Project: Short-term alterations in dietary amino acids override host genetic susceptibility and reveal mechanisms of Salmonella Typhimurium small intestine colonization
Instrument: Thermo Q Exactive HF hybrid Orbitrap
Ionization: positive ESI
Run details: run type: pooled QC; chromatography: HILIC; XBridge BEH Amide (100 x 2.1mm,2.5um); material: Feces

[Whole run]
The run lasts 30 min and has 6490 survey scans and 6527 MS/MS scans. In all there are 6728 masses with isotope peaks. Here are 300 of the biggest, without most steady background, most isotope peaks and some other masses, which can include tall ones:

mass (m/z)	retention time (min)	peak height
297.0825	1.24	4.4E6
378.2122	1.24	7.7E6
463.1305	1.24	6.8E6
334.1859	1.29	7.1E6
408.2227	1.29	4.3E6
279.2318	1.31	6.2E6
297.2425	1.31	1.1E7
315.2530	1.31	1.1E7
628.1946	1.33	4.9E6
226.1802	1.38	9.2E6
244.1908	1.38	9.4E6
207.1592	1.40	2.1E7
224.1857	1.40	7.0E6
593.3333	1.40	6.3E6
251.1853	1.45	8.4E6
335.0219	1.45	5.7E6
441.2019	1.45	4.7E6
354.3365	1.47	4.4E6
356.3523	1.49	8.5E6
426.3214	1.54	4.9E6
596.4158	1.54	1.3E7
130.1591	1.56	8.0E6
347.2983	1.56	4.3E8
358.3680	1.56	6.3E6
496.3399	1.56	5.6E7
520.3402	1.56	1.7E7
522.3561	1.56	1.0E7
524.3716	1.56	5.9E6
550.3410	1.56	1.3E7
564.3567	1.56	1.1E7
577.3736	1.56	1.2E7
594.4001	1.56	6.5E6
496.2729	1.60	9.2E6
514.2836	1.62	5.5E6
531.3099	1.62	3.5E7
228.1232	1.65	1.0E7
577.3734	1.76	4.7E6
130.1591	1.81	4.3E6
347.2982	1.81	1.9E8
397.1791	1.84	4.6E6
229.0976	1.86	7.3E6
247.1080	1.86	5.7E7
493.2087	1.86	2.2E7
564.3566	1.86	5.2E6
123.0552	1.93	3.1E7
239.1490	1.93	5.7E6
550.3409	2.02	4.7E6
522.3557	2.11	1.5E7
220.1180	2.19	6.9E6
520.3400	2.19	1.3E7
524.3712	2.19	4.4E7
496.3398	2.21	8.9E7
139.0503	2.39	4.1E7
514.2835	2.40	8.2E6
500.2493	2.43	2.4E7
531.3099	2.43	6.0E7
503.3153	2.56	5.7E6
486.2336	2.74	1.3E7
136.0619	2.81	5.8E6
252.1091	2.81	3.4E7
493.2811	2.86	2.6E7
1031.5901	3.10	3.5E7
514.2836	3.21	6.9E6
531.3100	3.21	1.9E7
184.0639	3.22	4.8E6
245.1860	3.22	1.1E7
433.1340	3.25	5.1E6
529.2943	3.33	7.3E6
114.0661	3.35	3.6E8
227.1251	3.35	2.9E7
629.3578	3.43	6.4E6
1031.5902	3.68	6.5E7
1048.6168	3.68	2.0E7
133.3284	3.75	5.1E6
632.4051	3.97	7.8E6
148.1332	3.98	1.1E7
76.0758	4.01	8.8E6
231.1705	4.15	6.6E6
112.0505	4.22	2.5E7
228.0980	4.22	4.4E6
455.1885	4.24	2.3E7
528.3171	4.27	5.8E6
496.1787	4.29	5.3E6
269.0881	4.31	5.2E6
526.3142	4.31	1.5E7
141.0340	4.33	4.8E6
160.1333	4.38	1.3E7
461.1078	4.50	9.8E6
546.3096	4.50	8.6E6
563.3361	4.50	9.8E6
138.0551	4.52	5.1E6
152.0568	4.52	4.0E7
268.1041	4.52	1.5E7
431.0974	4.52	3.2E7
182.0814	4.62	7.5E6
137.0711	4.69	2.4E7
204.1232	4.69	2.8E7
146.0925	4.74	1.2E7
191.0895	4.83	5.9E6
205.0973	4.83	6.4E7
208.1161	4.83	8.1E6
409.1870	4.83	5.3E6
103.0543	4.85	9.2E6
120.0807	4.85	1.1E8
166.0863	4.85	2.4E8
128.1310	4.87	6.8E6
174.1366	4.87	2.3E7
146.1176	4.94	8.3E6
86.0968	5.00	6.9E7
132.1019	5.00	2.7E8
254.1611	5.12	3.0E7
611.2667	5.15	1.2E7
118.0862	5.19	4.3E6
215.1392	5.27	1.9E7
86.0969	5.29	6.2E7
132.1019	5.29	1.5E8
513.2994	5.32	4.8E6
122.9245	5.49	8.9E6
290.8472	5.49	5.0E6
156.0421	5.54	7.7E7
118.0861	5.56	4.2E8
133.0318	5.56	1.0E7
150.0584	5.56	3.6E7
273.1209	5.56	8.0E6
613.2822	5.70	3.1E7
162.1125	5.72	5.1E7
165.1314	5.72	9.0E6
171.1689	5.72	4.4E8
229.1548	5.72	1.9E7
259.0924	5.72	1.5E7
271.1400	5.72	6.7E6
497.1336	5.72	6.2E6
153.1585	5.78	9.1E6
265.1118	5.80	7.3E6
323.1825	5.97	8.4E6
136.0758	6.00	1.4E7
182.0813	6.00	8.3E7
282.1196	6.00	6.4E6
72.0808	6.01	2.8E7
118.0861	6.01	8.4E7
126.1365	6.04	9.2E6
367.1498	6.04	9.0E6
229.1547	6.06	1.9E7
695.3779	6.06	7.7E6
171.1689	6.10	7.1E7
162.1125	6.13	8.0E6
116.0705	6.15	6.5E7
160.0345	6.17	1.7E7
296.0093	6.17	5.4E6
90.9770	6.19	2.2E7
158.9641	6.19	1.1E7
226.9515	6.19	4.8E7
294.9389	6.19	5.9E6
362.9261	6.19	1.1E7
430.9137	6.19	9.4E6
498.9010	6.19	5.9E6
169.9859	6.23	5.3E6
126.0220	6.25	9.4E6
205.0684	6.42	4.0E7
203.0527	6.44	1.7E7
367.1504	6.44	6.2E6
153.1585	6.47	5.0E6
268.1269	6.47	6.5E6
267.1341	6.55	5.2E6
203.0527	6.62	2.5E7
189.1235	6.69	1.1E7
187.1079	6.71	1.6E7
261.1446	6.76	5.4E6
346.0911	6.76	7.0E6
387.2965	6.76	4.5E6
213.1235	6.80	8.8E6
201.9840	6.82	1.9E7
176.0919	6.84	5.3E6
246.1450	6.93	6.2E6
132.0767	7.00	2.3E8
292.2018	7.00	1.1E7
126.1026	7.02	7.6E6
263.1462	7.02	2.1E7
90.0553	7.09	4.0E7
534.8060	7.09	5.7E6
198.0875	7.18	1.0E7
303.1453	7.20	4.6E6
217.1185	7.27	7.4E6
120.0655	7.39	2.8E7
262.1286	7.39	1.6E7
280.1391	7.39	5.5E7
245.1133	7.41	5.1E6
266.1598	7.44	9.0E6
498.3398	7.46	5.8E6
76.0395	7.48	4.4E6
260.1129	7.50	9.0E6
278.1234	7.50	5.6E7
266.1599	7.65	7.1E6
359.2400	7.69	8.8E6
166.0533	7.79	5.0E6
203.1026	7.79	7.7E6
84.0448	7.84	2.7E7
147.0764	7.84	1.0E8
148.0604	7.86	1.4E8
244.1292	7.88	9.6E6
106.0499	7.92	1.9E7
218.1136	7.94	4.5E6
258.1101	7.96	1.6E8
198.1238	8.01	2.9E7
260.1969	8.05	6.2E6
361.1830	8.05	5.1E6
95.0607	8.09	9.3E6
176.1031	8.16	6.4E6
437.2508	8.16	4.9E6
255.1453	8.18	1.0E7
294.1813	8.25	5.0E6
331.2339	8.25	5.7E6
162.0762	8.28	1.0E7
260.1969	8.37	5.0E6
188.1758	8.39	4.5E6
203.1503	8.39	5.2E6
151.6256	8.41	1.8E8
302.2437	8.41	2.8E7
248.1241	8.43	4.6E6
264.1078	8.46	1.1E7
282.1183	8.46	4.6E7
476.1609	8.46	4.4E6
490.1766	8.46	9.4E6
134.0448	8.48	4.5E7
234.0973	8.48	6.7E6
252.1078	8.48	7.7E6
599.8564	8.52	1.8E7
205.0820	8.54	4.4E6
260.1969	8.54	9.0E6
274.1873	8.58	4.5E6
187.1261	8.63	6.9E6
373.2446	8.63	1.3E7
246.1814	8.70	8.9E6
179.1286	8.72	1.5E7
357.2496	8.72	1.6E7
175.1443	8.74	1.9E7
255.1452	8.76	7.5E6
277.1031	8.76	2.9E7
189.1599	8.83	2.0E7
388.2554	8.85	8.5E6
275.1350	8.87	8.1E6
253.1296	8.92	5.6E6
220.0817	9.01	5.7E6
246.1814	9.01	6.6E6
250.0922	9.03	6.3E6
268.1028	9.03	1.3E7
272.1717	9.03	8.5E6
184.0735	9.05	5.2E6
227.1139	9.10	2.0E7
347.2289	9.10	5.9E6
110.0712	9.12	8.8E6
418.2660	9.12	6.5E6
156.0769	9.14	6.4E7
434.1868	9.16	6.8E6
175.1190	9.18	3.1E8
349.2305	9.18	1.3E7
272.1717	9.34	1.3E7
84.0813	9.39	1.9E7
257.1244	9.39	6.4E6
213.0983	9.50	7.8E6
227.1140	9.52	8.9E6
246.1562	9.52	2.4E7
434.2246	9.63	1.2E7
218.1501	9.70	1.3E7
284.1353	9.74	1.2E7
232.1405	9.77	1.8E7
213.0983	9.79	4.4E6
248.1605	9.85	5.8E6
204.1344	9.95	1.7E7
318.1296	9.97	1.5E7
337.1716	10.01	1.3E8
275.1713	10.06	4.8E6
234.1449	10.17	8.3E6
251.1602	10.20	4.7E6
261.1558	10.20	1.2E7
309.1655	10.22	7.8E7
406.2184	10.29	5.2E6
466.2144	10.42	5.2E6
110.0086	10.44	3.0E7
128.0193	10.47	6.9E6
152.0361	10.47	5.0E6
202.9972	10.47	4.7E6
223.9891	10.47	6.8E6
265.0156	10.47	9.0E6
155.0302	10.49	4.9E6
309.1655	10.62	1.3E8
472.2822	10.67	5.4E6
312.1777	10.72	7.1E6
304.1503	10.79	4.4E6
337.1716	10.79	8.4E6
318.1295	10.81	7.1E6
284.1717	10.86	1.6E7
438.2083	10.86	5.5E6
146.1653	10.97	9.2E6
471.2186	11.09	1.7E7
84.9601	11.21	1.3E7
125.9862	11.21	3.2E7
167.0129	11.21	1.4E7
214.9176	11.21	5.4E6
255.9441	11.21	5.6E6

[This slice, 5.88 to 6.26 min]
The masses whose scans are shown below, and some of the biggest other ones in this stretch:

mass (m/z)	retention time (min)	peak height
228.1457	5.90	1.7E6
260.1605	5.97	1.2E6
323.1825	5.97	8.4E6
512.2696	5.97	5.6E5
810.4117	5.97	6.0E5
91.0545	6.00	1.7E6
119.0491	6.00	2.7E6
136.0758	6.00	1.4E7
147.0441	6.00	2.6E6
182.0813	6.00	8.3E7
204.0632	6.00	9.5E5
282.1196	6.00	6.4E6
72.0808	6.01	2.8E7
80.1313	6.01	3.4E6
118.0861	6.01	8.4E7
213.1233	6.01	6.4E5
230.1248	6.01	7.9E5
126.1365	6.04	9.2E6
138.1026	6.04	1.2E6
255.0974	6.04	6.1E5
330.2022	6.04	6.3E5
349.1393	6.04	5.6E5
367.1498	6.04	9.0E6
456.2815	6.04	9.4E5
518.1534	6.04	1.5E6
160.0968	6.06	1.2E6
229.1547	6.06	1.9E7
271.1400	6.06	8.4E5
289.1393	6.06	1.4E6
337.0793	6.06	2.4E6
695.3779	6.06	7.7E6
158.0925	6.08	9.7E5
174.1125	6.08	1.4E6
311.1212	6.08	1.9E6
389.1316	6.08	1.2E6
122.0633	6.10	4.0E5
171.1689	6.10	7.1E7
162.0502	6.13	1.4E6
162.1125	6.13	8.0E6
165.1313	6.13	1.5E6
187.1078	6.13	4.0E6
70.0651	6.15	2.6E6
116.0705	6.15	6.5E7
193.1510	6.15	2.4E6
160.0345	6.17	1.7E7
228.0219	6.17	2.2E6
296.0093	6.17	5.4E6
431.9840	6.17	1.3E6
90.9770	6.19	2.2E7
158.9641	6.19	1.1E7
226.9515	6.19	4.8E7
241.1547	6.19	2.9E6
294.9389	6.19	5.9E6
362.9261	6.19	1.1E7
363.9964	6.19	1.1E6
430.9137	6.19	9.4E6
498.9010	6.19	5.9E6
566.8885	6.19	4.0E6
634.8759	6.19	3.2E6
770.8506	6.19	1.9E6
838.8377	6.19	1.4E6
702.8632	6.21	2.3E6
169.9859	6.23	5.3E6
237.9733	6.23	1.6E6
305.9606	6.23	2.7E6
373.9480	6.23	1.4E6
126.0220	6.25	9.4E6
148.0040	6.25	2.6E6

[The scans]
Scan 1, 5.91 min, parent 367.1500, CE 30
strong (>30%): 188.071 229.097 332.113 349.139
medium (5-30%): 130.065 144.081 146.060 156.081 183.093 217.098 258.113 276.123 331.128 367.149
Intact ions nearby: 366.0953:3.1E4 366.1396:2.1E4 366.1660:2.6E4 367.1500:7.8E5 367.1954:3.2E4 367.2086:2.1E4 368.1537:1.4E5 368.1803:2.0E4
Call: [M+H]+ of C17H22N2O7; probably 1-beta-D-Glucopyranosyl-L-tryptophan, NC(Cc1cn(C2OC(CO)C(O)C(O)C2O)c2ccccc12)C(=O)O or a near isomer.
Fragment ions:
130.065 C9H8N+
144.081 C10H10N+
146.060 C9H8NO+
156.081 C11H10N+
183.093 C12H11N2+
188.071 C11H10NO2+
217.098 C12H13N2O2+
229.097 C13H13N2O2+
258.113 C15H16NO3+
276.123 C15H18NO4+ (C2H5NO3 lost)
332.113 C17H18NO6+ (H2O + NH3 lost)
349.139 C17H21N2O6+ (H2O lost)
367.149 precursor

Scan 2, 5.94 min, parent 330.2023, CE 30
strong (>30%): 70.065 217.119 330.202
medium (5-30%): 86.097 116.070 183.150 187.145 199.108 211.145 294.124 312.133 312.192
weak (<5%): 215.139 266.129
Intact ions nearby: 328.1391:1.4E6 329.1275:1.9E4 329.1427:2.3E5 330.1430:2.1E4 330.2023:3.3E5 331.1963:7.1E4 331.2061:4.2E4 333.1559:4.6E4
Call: Tentatively Ile-Pro-Thr, CCC(C)C(N)C(=O)N1CCCC1C(=O)NC(C(=O)O)C(C)O or a related isomer (C15H27N3O5, [M+H]+). Likely class: Carboxylic acids and derivatives.
Fragment ions:
70.065 C4H8N+
86.097 C5H12N+
116.070 C5H10NO2+
183.150 C10H19N2O+
187.145 C9H19N2O2+
199.108 C9H15N2O3+
211.145 C11H19N2O2+
215.139 C10H19N2O3+
217.119 C9H17N2O4+
312.192 C15H26N3O4+ (H2O lost)
330.202 precursor

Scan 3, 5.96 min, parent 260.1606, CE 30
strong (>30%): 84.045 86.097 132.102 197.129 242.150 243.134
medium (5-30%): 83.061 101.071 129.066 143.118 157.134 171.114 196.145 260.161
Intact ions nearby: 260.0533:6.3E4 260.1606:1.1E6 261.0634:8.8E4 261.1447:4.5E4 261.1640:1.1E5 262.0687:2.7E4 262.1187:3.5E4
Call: Likely formula C11H21N3O4 ([M+H]+, ion C11H22N3O4+). Likely class: Carboxylic acids and derivatives.
Ranked candidates for C11H21N3O4 [M+H]+:
Gln-Ile, CCC(C)C(NC(=O)C(N)CCC(N)=O)C(=O)O, p=0.10
Gln-Leu, CC(C)CC(NC(=O)C(N)CCC(N)=O)C(=O)O, p=0.06
other, p=0.84
Fragment ions:
83.061 C4H7N2+
84.045 C4H6NO+
86.097 C5H12N+
101.071 C4H9N2O+
129.066 C5H9N2O2+
132.102 C6H14NO2+
143.118 C7H15N2O+
157.134 C8H17N2O+
171.114 C8H15N2O2+ (C3H7NO2 lost)
196.145 C10H18N3O+ (CH2O2 + H2O lost)
197.129 C10H17N2O2+ (CH5NO2 lost)
242.150 C11H20N3O3+ (H2O lost)
243.134 C11H19N2O4+ (NH3 lost)
260.161 precursor

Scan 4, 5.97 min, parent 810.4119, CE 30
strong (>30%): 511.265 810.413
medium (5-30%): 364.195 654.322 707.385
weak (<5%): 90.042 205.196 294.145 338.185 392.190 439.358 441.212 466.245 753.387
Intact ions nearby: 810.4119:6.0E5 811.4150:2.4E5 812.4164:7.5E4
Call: Likely formula C37H57N9O10 ([M+Na]+, ion C37H57N9NaO10+). This ion alone may not settle the call.
Fragment ions:
294.145 C14H20N3O4+
439.358 C30H47O2+
707.385 C34H52N8NaO7+
810.413 precursor

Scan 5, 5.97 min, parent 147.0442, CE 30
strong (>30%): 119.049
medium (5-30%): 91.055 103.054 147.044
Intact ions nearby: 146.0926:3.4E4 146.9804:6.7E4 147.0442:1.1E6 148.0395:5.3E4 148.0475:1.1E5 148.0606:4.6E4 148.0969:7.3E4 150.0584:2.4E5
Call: The ion is C9H7O2+. May be an in-source fragment.
Fragment ions:
91.055 C7H7+ (C2O2 lost)
103.054 C8H7+ (CO2 lost)
119.049 C8H7O+ (CO lost)
147.044 precursor

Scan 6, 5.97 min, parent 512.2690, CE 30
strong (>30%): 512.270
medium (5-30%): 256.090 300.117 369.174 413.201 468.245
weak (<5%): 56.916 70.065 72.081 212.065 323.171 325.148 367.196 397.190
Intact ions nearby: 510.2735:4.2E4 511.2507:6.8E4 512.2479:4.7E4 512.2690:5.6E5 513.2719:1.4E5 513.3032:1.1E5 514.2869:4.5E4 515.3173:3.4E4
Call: Fragments with one fitting formula: 72.081 C4H10N+, 70.065 C4H8N+.

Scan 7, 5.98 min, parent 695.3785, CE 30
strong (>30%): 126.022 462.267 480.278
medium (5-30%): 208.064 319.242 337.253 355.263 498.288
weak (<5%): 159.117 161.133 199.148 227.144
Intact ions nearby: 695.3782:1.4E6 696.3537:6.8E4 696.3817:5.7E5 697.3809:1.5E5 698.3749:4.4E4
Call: Likely formula C32H55NO12S ([M+NH4]+, ion C32H59N2O12S+).

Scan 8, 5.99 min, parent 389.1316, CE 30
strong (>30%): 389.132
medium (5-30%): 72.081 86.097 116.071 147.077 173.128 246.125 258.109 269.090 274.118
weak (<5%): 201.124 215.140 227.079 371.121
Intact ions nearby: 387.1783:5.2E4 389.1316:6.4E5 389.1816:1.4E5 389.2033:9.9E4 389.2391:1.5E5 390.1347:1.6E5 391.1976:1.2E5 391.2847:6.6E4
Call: Likely formula C17H22N2O7 ([M+Na]+, ion C17H22N2NaO7+). This scan alone may not settle the call.
Ranked candidates for C17H22N2O7 [M+Na]+:
O=CC(NC(Cc1c[nH]c2ccccc12)C(=O)O)C(O)C(O)C(O)CO (in silico), p=0.10
O=C(O)C(CC1=C2C=CC=CC2N=C1)NCC1(O)OCC(O)C(O)C1O, p=0.08
other, p=0.82
Fragment ions:
72.081 C4H10N+
86.097 C5H12N+
116.071 C5H10NO2+
147.077 C5H11N2O3+
173.128 C8H17N2O2+
201.124 C9H17N2O3+
215.140 C10H19N2O3+
227.079 C11H12N2NaO2+
246.125 C16H17NNa+
258.109 C12H18O6+•
269.090 C13H14N2NaO3+
274.118 C14H19NaO4+•
371.121 C17H20N2NaO6+ (H2O lost)
389.132 precursor

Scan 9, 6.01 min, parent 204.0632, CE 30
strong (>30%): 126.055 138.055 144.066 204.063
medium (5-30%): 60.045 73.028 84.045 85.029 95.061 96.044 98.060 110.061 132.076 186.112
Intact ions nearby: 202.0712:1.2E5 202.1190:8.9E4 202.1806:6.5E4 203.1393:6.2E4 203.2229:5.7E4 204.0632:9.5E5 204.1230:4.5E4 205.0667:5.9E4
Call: Likely Tyrosine, NC(Cc1ccc(O)cc1)C(=O)O (C9H11NO3, [M+Na]+). Likely class: Carboxylic acids and derivatives. This ion alone may not settle the call.
Fragment ions:
60.045 C2H6NO+
73.028 C3H5O2+
84.045 C4H6NO+
85.029 C4H5O2+
96.044 C5H6NO+
98.060 C5H8NO+
110.061 C6H8NO+ (C3H3NaO2 lost)
126.055 C6H8NO2+ (C3H3NaO lost)
138.055 C7H8NO2+ (C2H3NaO lost)
144.066 C6H10NO3+ (C3HNa lost)
204.063 precursor

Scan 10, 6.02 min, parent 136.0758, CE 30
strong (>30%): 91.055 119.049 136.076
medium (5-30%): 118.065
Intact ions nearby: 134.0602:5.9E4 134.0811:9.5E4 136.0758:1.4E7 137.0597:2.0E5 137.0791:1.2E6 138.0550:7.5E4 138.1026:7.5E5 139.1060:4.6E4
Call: The ion is C8H10NO+. May be an in-source fragment.
Fragment ions:
91.055 C7H7+ (CH3NO lost)
118.065 C8H8N+ (H2O lost)
119.049 C8H7O+ (NH3 lost)
136.076 precursor

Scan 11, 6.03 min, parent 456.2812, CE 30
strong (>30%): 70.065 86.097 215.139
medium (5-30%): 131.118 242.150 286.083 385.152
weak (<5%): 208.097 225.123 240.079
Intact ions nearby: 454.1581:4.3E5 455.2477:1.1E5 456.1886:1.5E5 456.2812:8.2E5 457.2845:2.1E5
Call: Likely formula C21H37N5O6 ([M+H]+, ion C21H38N5O6+). Likely class: Polypeptides.
Ranked candidates for C21H37N5O6 [M+H]+:
CCC(C)C(N)C(=O)NC(CCC(N)=O)C(=O)N1CCCC1C(=O)NC(C(=O)O)C(C)C (in silico), p=0.18
other, p=0.82
Fragment ions:
70.065 C4H8N+
86.097 C5H12N+
131.118 C6H15N2O+
215.139 C10H19N2O3+
225.123 C11H17N2O3+
242.150 C11H20N3O3+

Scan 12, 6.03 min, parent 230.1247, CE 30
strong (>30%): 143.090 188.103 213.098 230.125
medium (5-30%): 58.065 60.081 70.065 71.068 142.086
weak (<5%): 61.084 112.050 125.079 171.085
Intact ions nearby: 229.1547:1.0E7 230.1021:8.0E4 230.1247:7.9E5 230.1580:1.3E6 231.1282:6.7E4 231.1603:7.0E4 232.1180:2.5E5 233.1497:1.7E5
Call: The ion is C8H16N5O3+.
Fragment ions:
58.065 C3H8N+
60.081 C3H10N+
70.065 C4H8N+
112.050 C4H6N3O+
188.103 C7H14N3O3+ (CH2N2 lost)
213.098 C8H13N4O3+ (NH3 lost)
230.125 precursor

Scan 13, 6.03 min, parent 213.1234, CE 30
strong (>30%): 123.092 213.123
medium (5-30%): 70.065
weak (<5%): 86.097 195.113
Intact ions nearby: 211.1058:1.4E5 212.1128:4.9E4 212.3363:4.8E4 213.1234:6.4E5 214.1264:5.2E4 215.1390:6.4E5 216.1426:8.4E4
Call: The ion is C10H17N2O3+.
Fragment ions:
70.065 C4H8N+
86.097 C5H12N+
123.092 C7H11N2+ (C3H6O3 lost)
213.123 precursor

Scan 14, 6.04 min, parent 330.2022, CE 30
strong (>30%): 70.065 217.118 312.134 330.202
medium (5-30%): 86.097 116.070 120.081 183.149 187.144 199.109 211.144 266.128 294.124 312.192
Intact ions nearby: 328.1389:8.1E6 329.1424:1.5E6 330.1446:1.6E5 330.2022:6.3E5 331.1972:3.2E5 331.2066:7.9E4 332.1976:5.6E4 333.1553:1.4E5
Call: Tentatively Ile-Pro-Thr, CCC(C)C(N)C(=O)N1CCCC1C(=O)NC(C(=O)O)C(C)O or a related isomer (C15H27N3O5, [M+H]+). Likely class: Carboxylic acids and derivatives.
Fragment ions:
70.065 C4H8N+
86.097 C5H12N+
116.070 C5H10NO2+
120.081 C8H10N+
183.149 C10H19N2O+
187.144 C9H19N2O2+
199.109 C9H15N2O3+
211.144 C11H19N2O2+
217.118 C9H17N2O4+
312.192 C15H26N3O4+ (H2O lost)
330.202 precursor

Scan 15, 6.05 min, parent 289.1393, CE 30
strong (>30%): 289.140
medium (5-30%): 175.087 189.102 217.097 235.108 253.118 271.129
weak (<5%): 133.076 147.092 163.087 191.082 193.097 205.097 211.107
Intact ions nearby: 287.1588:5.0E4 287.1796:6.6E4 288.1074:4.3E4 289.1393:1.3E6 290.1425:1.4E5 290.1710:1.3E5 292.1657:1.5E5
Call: Likely formula C12H20N2O6 ([M+H]+, ion C12H21N2O6+). Likely class: Diazines.
Ranked candidates for C12H20N2O6 [M+H]+:
4-[6-(2,3,4-trihydroxybutyl)pyrazin-2-yl]butane-1,2,3-triol, OCC(O)C(O)Cc1cncc(CC(O)C(O)CO)n1, p=0.09
4-[5-(2,3,4-trihydroxybutyl)pyrazin-2-yl]butane-1,2,3-triol, OCC(O)C(O)Cc1cnc(CC(O)C(O)CO)cn1 (in silico), p=0.06
other, p=0.85
Fragment ions:
133.076 C8H9N2+
147.092 C9H11N2+
163.087 C9H11N2O+
175.087 C10H11N2O+
189.102 C11H13N2O+
191.082 C10H11N2O2+
193.097 C10H13N2O2+
205.097 C11H13N2O2+
211.107 C10H15N2O3+ (C2H6O3 lost)
217.097 C12H13N2O2+
235.108 C12H15N2O3+ (3 H2O lost)
253.118 C12H17N2O4+ (2 H2O lost)
271.129 C12H19N2O5+ (H2O lost)
289.140 precursor

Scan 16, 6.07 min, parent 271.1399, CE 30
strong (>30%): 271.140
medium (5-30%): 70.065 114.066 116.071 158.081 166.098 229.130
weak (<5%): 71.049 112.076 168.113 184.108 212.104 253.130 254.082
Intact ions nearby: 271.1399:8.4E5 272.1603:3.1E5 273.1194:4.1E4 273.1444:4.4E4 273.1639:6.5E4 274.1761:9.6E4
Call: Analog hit: N(delta)-(5-Methyl-4-oxo-2-imidazolin-2-yl)ornithine | CC1N=C(NCCCC(N)C(=O)O)NC1=O | [M+H]+ | delta +42.0106 | +C2H2O. So [M+H]+ of C11H18N4O4. The formula is firmer than the structure.
Fragment ions:
70.065 C4H8N+
112.076 C6H10NO+
114.066 C4H8N3O+
116.071 C5H10NO2+
158.081 C7H12NO3+
166.098 C8H12N3O+
168.113 C8H14N3O+
184.108 C8H14N3O2+ (C3H5NO2 lost)
212.104 C9H14N3O3+ (C2H5NO lost)
253.130 C11H17N4O3+ (H2O lost)
271.140 precursor

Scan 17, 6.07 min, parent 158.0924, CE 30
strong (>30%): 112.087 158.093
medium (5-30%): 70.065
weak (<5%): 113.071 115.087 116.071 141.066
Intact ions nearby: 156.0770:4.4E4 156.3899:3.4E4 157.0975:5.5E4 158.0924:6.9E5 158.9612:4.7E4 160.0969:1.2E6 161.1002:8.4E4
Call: Likely formula C6H11N3O2 ([M+H]+, ion C6H12N3O2+). Likely class: Carboxylic acids and derivatives.
Ranked candidates for C6H11N3O2 [M+H]+:
2-amino-5-(cyanoamino)pentanoic acid, N#CNCCCC(N)C(=O)O, p=0.30
NC1=NCCCC(C(=O)O)N1, p=0.23
2-amino-2-(propyliminomethylimino)acetic acid, CCCN=CN=C(N)C(=O)O, p=0.04
other, p=0.43
Fragment ions:
70.065 C4H8N+ (C2H4N2O2 lost)
112.087 C5H10N3+ (CH2O2 lost)
113.071 C5H9N2O+ (CH3NO lost)
115.087 C5H11N2O+ (HNCO lost)
141.066 C6H9N2O2+ (NH3 lost)
158.093 precursor

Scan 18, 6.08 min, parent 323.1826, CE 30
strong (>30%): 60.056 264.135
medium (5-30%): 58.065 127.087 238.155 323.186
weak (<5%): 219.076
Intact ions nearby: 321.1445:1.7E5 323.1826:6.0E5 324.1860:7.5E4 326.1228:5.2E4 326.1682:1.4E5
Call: Tentative composition C14H23N6O3+.
Fragment ions:
58.065 C3H8N+
127.087 C6H11N2O+
219.076 C11H11N2O3+
238.155 C12H20N3O2+ (C2H3N3O lost)
264.135 C13H18N3O3+ (CH5N3 lost)
323.186 precursor

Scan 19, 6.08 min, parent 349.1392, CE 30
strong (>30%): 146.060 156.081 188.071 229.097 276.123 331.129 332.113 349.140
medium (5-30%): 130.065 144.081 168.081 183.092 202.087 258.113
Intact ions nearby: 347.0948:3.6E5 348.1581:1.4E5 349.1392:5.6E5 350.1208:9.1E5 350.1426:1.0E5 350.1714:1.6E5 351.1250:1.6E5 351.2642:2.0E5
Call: Elutes with scan 1, and together they fit one molecule, C17H22N2O7, as [M+H]+ there and [M+H-H2O]+ here. The ion is then C17H21N2O6+.
Fragment ions:
130.065 C9H8N+
144.081 C10H10N+
146.060 C9H8NO+
156.081 C11H10N+
168.081 C12H10N+
183.092 C12H11N2+
188.071 C11H10NO2+
202.087 C12H12NO2+
229.097 C13H13N2O2+
258.113 C15H16NO3+ (C2H5NO3 lost)
276.123 C15H18NO4+ (C2H3NO2 lost)
331.129 C17H19N2O5+ (H2O lost)
332.113 C17H18NO6+ (NH3 lost)
349.140 precursor

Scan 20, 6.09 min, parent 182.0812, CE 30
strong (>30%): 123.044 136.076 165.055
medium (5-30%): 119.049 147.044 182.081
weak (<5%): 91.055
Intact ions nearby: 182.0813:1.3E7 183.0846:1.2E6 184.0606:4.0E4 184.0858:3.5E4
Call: Appears at about the same time as scan 9, and together they fit one molecule, C9H11NO3, as [M+Na]+ there and [M+H]+ here. [M+H]+ of Tyrosine (C9H11NO3); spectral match. c1cc(CC(N)C(=O)O)ccc1O. (Organic acids and derivatives > Carboxylic acids and derivatives).
Fragment ions:
91.055 C7H7+ (C2H5NO3 lost)
119.049 C8H7O+ (CH5NO2 lost)
123.044 C7H7O2+ (C2H5NO lost)
136.076 C8H10NO+ (CH2O2 lost)
147.044 C9H7O2+ (H2O + NH3 lost)
165.055 C9H9O3+ (NH3 lost)
182.081 precursor

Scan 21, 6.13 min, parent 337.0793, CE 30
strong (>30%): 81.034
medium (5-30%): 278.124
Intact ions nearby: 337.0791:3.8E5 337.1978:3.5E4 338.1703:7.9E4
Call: Likely formula C11H17N2O8P ([M+H]+, ion C11H18N2O8P+). This scan alone may not settle the call.
Ranked candidates for C11H17N2O8P [M+H]+:
COP(=O)(O)OCC1OC(n2cc(C)c(=O)[nH]c2=O)CC1O, p=0.09
COC1CC(n2cc(C)c(=O)[nH]c2=O)OC1COP(=O)(O)O, p=0.09
Cc1cn(C2CC(O)C(COCP(=O)(O)O)O2)c(=O)[nH]c1=O, p=0.03
other, p=0.79
Fragment ions:
81.034 C5H5O+

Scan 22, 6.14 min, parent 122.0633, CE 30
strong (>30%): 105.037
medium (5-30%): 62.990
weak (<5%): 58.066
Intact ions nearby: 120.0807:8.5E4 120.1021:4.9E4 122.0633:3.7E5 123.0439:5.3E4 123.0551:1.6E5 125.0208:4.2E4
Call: The ion is C4H12NOS+.
Fragment ions:
62.990 CH3OS+ (C3H9N lost)
105.037 C4H9OS+ (NH3 lost)

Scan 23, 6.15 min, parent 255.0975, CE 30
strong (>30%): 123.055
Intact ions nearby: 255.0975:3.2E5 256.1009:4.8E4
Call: Nicotinamide riboside, C11H15N2O5, [M]+, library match (level 2). SMILES NC(=O)c1ccc[n+](C2OC(CO)C(O)C2O)c1. Compound class: Organic oxygen compounds / Organooxygen compounds.
Fragment ions:
123.055 C6H7N2O+

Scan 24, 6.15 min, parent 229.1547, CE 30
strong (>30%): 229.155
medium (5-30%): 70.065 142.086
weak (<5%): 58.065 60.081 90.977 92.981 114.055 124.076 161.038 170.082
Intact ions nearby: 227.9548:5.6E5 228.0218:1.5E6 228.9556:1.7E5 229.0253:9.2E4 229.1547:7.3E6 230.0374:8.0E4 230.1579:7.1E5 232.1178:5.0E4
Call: Likely Tmap, CC(C(=O)N1CCCC1C(=O)[O-])[N+](C)(C)C (C11H21N2O3, [M]+). Likely class: Carboxylic acids and derivatives.
Ranked candidates for C11H20N2O3 [M]+:
Tmap, CC(C(=O)N1CCCC1C(=O)[O-])[N+](C)(C)C, p=0.70
other, p=0.30
Fragment ions:
58.065 C3H8N+
60.081 C3H10N+ protonated trimethylamine
70.065 C4H8N+ pyrrolinium (proline/pyrrolidine immonium)
114.055 C5H8NO2+
124.076 C7H10NO+
142.086 C7H12NO2+ (C4H9NO lost)
170.082 C8H12NO3+ (C3H9N lost)
229.155 precursor

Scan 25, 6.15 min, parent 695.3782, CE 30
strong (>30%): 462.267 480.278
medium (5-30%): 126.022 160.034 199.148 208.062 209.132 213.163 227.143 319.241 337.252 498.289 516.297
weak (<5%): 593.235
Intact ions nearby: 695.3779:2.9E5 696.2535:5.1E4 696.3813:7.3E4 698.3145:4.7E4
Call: The ion is C32H59N2O12S+.

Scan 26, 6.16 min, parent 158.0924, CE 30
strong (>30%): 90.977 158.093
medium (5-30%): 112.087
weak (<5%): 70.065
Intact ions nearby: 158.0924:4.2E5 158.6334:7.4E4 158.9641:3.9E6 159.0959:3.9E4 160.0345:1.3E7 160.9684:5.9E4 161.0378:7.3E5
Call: The ion is C6H12N3O2+. Much of the strong signal is not assigned to this ion.

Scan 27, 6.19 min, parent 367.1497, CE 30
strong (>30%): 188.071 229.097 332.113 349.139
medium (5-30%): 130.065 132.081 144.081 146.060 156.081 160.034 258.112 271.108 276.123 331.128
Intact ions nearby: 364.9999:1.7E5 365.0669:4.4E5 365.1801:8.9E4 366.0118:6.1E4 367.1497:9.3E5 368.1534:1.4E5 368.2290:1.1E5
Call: This mass peaks at the same time as that of scan 8, and the two masses fit one molecule, C17H22N2O7, as [M+Na]+ there and [M+H]+ here. [M+H]+ of C17H22N2O7; probably 1-beta-D-Glucopyranosyl-L-tryptophan, NC(Cc1cn(C2OC(CO)C(O)C(O)C2O)c2ccccc12)C(=O)O or a near isomer.
Fragment ions:
130.065 C9H8N+
132.081 C9H10N+
144.081 C10H10N+
146.060 C9H8NO+
156.081 C11H10N+
188.071 C11H10NO2+
229.097 C13H13N2O2+
258.112 C15H16NO3+
271.108 C15H15N2O3+
276.123 C15H18NO4+ (C2H5NO3 lost)
331.128 C17H19N2O5+ (2 H2O lost)
332.113 C17H18NO6+ (H2O + NH3 lost)
349.139 C17H21N2O6+ (H2O lost)

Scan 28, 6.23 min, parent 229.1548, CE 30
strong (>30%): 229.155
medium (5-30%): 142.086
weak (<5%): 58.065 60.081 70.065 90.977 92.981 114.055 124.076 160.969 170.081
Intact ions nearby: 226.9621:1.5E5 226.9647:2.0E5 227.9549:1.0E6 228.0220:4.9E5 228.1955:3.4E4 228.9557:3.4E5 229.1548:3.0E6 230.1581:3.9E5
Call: [M]+ of C11H21N2O3; best candidate, uncertain: Tmap, CC(C(=O)N1CCCC1C(=O)[O-])[N+](C)(C)C. Likely class: Carboxylic acids and derivatives.
Ranked candidates for C11H20N2O3 [M]+:
Tmap, CC(C(=O)N1CCCC1C(=O)[O-])[N+](C)(C)C, p=0.69
other, p=0.31
Fragment ions:
58.065 C3H8N+
60.081 C3H10N+
70.065 C4H8N+
114.055 C5H8NO2+
124.076 C7H10NO+
142.086 C7H12NO2+ (C4H9NO lost)
170.081 C8H12NO3+ (C3H9N lost)
229.155 precursor

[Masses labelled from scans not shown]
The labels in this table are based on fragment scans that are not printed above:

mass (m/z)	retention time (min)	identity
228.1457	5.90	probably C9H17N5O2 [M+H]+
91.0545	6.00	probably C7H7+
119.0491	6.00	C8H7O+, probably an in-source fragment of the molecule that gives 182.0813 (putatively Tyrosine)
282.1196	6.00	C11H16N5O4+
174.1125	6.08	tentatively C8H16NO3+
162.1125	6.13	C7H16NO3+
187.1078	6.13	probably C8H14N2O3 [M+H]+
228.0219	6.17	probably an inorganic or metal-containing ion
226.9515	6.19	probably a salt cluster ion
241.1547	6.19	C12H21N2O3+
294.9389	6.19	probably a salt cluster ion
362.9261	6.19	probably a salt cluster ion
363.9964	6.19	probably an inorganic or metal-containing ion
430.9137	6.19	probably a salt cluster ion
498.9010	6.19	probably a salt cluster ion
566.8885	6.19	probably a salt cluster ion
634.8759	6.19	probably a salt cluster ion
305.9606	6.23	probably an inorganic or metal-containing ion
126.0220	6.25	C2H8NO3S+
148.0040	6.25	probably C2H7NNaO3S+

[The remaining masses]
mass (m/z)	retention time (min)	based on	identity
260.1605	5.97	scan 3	probably C11H21N3O4 [M+H]+
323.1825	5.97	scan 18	tentatively C14H23N6O3+
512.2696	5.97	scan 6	unassigned
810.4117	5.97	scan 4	probably C37H57N9O10 [M+Na]+
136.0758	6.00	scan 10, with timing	C8H10NO+, probably an in-source fragment of the molecule that gives 182.0813 (putatively Tyrosine)
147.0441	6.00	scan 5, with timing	C9H7O2+, probably an in-source fragment of the molecule that gives 182.0813 (putatively Tyrosine)
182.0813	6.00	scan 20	putatively Tyrosine, C9H11NO3 [M+H]+
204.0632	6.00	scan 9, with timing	probably [M+Na]+ of the molecule that gives 182.0813 (putatively Tyrosine)
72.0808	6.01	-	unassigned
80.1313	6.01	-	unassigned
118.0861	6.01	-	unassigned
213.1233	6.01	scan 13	C10H17N2O3+
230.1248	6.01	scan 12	C8H16N5O3+
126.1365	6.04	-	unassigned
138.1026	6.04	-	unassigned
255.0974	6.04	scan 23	putatively Nicotinamide riboside, C11H15N2O5 [M]+
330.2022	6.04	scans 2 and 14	tentatively Ile-Pro-Thr or an isomer, C15H27N3O5 [M+H]+
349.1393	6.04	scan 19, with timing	probably [M+H-H2O]+ of the molecule that gives 367.1498 (likely 1-beta-D-Glucopyranosyl-L-tryptophan or an isomer)
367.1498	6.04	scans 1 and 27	likely 1-beta-D-Glucopyranosyl-L-tryptophan or an isomer, C17H22N2O7 [M+H]+
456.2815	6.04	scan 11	probably C21H37N5O6 [M+H]+
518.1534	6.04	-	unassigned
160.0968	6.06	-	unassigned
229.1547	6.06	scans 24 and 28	likely Tmap, C11H21N2O3 [M]+
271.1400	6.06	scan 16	probably C11H18N4O4 [M+H]+
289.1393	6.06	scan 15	probably C12H20N2O6 [M+H]+
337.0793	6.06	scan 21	probably C11H17N2O8P [M+H]+
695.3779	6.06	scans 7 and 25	probably C32H55NO12S [M+NH4]+
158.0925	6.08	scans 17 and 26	probably C6H11N3O2 [M+H]+
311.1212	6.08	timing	probably [M+Na]+ of the molecule that gives 289.1393 (C12H20N2O6)
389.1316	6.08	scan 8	probably C17H22N2O7 [M+Na]+
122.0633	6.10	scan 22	C4H12NOS+
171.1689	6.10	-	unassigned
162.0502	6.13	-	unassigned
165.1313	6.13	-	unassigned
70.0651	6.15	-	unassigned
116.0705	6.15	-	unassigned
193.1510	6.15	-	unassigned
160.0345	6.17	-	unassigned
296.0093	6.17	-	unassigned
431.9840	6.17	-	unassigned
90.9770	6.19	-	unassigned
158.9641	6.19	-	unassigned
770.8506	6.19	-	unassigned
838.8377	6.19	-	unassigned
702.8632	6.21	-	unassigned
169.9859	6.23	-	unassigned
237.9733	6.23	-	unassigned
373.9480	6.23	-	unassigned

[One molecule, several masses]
- At 6.00 min, 5 masses probably come from one molecule, putatively Tyrosine (C9H11NO3): 182.0813 [M+H]+, 204.0632 [M+Na]+, 119.0491 fragment, 136.0758 fragment and 147.0441 fragment.
- At 6.04 min, 2 masses probably come from one molecule, likely 1-beta-D-Glucopyranosyl-L-tryptophan or an isomer (C17H22N2O7): 367.1498 [M+H]+ and 349.1393 [M+H-H2O]+.
- At 6.06 min, 2 masses probably come from one molecule, C12H20N2O6: 289.1393 [M+H]+ and 311.1212 [M+Na]+.